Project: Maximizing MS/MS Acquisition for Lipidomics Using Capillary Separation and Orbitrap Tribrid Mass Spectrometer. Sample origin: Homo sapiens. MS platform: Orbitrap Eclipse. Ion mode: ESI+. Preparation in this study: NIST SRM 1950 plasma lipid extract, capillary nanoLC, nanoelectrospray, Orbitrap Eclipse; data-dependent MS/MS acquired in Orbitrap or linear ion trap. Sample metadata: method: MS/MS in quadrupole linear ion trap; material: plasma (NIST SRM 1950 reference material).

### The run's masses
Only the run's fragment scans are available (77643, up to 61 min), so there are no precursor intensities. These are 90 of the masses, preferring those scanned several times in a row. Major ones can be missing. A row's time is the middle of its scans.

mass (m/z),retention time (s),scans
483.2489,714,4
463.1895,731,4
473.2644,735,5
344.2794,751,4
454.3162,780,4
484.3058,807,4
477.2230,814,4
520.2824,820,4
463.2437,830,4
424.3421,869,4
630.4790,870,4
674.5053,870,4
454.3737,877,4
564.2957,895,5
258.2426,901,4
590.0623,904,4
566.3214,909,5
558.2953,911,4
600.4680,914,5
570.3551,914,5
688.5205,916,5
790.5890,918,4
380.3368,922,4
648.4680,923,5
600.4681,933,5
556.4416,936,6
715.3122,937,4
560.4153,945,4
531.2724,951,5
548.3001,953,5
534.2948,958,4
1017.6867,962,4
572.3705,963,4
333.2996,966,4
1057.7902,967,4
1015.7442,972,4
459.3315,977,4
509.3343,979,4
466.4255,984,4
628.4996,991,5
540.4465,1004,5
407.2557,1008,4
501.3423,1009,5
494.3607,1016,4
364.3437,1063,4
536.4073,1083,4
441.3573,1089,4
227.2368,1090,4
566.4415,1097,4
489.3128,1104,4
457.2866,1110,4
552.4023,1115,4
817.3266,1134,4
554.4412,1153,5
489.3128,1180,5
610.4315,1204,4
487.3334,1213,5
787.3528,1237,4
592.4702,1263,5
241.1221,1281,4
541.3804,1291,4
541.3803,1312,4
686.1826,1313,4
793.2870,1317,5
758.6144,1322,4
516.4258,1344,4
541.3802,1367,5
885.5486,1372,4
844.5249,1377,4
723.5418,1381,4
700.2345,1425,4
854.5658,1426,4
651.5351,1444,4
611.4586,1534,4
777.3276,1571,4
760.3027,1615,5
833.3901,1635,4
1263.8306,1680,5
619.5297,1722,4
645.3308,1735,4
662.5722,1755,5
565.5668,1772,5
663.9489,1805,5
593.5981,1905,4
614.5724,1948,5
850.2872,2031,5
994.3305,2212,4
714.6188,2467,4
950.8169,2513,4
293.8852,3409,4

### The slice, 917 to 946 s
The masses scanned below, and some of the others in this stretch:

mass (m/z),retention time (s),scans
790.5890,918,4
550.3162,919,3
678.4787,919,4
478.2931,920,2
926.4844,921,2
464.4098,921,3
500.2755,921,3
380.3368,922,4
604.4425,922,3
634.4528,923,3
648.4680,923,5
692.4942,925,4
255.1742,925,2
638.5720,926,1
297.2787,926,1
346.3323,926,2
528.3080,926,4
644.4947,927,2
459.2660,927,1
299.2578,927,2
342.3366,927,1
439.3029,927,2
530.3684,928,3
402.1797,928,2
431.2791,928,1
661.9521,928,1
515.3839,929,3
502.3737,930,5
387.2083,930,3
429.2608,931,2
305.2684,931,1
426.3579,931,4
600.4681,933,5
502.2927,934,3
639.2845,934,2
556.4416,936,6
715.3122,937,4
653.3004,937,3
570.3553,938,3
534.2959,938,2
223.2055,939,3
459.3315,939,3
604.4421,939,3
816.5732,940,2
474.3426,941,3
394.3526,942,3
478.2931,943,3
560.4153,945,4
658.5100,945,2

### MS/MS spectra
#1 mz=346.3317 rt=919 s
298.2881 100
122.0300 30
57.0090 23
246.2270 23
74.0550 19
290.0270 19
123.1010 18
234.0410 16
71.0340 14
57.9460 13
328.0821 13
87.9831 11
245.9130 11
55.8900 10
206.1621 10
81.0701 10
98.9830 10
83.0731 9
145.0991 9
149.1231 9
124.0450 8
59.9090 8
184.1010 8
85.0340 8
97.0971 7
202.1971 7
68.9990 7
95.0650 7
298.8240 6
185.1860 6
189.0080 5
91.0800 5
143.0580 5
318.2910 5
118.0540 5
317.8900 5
Best ion formula, uncertain: C20H44NO3+.

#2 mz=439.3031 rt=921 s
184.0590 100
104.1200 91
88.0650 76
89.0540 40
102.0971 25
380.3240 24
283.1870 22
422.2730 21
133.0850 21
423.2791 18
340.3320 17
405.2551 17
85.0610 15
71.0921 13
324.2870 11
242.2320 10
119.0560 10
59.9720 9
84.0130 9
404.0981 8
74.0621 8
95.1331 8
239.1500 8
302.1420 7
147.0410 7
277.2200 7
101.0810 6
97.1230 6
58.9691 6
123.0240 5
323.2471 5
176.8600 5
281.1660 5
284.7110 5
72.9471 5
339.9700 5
The ion is C23H44NaO6+. A better scan would help confirm this. Some main peaks are unassigned, so the spectrum may be mixed.

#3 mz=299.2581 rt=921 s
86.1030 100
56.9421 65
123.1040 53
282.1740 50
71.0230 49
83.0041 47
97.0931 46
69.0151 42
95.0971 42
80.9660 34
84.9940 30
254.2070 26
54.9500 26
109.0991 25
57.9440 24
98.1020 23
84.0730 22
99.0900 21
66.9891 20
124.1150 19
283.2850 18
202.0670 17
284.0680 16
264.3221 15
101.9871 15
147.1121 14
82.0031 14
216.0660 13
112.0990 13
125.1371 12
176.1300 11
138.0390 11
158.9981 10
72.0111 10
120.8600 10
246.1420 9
Best ion formula, uncertain: C18H35O3+. Another ion of the same compound would help confirm this. Some main peaks are unassigned, so the spectrum may be mixed.

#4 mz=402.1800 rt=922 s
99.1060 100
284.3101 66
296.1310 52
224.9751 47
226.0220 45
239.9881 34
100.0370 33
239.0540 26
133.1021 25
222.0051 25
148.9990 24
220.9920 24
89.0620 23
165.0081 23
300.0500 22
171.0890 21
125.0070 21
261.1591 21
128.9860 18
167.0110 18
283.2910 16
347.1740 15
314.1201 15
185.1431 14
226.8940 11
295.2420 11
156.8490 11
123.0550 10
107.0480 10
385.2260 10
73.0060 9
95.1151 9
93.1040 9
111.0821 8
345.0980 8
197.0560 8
Precursor loses C2H8NO4P to 261.1591.

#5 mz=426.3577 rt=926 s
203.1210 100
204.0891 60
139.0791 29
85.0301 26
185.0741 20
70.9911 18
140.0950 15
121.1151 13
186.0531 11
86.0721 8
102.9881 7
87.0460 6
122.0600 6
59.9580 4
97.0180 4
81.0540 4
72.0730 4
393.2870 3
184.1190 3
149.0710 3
Best ion formula, uncertain: C25H48NO4+. A better scan would help confirm this. Some main peaks are unassigned, so the spectrum may be mixed.

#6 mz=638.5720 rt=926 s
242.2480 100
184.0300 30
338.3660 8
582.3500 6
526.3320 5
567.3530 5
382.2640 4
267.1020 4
Best ion formula, uncertain: C39H76NO5+. Confidence 0.59.
Peaks: 242.2480 C15H32NO+

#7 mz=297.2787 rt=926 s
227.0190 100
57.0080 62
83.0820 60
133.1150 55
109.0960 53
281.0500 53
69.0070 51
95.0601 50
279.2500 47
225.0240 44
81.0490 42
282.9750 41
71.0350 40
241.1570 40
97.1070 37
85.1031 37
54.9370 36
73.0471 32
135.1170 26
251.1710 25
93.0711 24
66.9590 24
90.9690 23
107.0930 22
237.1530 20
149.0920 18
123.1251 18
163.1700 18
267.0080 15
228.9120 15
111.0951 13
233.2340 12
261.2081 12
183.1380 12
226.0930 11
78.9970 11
Best ion formula, uncertain: C19H37O2+. Some main peaks are unassigned, so the spectrum may be mixed.

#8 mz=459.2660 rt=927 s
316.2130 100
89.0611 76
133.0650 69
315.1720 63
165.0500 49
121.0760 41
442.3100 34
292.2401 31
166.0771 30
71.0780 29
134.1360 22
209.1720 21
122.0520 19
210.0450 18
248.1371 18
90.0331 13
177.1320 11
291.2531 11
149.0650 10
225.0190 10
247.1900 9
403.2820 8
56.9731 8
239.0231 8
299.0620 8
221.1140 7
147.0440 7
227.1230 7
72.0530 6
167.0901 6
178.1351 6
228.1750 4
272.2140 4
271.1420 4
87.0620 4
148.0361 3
Not annotated.

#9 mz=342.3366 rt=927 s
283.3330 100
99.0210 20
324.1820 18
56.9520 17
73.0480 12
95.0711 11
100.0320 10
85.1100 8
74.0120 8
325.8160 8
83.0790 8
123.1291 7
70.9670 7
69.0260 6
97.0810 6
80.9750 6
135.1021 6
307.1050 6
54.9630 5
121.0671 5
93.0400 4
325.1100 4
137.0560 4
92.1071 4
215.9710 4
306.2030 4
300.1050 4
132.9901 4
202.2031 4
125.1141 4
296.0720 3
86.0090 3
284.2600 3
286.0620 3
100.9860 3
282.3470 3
Best ion formula, uncertain: C21H44NO2+. Some main peaks are unassigned, so the spectrum may be mixed.

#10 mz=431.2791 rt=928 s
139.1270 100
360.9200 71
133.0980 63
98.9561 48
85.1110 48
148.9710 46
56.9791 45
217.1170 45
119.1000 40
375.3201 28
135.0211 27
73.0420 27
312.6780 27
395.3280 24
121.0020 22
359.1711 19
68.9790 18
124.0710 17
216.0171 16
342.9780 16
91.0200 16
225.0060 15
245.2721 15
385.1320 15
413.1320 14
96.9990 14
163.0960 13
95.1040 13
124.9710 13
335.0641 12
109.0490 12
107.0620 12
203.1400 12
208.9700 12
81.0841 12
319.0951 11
Not annotated.

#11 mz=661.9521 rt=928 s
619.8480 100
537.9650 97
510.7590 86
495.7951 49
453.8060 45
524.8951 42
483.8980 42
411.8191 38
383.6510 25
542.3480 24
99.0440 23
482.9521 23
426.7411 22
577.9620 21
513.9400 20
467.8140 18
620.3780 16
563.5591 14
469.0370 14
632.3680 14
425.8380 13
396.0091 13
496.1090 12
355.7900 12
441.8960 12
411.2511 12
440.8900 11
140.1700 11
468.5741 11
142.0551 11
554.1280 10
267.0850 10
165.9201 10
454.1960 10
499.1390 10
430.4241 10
Reads as inorganic or metal-containing ion. Confidence 0.65.

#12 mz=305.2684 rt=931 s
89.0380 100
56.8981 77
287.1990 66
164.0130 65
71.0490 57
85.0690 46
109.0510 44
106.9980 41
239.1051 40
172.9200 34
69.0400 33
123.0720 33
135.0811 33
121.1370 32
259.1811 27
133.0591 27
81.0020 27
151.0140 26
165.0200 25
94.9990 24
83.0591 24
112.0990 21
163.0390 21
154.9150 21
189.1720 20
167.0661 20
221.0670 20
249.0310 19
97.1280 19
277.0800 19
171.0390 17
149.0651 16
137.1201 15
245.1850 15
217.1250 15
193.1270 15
No confident match or formula.

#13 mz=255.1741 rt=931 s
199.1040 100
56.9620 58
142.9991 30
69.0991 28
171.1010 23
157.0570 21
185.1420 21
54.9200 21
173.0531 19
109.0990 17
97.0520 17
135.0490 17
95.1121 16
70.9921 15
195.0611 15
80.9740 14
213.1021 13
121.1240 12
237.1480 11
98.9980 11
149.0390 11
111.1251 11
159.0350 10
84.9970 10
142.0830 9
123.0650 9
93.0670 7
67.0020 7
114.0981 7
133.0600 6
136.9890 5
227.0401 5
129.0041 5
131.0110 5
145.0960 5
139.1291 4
Unknown.

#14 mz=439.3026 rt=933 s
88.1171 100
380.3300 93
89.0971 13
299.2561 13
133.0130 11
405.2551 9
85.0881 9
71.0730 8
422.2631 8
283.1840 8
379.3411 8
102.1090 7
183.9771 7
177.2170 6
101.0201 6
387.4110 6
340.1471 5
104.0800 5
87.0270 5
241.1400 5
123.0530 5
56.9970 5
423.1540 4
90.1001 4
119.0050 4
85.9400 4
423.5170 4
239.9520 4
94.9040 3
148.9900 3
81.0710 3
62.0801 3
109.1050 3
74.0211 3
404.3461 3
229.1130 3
The ion is C23H44NaO6+. A better scan would help confirm this. Some main peaks are unassigned, so the spectrum may be mixed.

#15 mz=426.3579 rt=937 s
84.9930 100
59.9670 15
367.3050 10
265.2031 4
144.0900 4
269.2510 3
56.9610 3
The ion is C25H48NO4+. A better scan would help confirm this.

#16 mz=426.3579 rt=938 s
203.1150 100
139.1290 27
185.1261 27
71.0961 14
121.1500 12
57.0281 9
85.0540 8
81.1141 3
The ion is C25H48NO4+. A better scan would help confirm this. Confidence 0.98.

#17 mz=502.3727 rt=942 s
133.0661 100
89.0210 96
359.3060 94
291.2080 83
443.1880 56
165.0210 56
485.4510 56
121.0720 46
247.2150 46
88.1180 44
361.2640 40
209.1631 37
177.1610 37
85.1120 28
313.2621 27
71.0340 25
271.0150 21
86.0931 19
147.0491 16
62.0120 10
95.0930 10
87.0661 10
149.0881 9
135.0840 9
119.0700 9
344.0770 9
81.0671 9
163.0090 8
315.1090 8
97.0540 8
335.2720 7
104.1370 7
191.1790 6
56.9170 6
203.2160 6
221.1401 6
Best ion formula, uncertain: C27H52NO7+. A better scan would help confirm this.

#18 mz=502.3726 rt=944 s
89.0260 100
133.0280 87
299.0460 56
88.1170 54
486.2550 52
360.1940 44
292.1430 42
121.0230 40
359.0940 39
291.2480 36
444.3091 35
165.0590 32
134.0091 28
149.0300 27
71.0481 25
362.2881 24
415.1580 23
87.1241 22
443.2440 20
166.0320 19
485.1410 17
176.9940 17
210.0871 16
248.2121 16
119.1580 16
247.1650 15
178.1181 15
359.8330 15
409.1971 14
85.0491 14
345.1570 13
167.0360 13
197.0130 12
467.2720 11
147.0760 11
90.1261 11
Unknown.

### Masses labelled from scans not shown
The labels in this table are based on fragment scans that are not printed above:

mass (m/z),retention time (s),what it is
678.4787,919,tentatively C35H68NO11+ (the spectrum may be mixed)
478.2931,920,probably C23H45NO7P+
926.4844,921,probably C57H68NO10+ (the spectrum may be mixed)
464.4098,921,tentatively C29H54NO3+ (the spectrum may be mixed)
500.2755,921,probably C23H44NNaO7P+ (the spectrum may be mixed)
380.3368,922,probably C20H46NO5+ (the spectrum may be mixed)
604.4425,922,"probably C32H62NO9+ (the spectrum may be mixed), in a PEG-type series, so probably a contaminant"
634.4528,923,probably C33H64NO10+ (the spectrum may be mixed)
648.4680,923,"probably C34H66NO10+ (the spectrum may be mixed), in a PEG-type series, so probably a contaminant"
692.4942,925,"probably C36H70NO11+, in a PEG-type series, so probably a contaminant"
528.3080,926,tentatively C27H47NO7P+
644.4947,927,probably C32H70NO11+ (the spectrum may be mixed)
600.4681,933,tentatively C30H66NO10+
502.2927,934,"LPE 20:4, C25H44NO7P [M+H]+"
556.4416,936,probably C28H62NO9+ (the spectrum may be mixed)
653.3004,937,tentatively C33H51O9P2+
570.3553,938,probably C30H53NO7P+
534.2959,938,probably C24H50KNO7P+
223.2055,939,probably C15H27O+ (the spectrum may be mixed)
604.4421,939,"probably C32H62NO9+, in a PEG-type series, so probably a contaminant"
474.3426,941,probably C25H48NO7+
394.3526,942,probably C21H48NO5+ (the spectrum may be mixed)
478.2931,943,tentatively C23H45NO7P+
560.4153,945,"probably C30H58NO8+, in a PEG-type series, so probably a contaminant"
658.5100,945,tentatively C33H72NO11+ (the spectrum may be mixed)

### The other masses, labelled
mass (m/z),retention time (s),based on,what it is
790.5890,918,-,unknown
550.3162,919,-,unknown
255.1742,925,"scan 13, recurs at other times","unknown (perhaps background, or a peak's tail)"
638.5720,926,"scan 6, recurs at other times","tentatively C39H76NO5+ (perhaps background, or a peak's tail)"
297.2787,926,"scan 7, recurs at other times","tentatively C19H37O2+ (the spectrum may be mixed) (perhaps background, or a peak's tail)"
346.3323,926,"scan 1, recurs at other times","tentatively C20H44NO3+ (perhaps background, or a peak's tail)"
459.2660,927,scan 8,unknown
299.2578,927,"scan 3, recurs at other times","tentatively C18H35O3+ (the spectrum may be mixed) (perhaps background, or a peak's tail)"
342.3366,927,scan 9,tentatively C21H44NO2+ (the spectrum may be mixed)
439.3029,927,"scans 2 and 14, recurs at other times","probably C23H44NaO6+ (the spectrum may be mixed) (perhaps background, or a peak's tail)"
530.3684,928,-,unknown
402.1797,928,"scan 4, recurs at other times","unknown (perhaps background, or a peak's tail)"
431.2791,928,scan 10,unknown
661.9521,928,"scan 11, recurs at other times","probably an inorganic or metal-containing ion (perhaps background, or a peak's tail)"
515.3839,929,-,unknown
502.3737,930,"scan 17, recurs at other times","tentatively C27H52NO7+ (perhaps background, or a peak's tail)"
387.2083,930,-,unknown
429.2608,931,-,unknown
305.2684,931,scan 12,unknown
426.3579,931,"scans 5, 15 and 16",tentatively C25H48NO4+ (the spectrum may be mixed)
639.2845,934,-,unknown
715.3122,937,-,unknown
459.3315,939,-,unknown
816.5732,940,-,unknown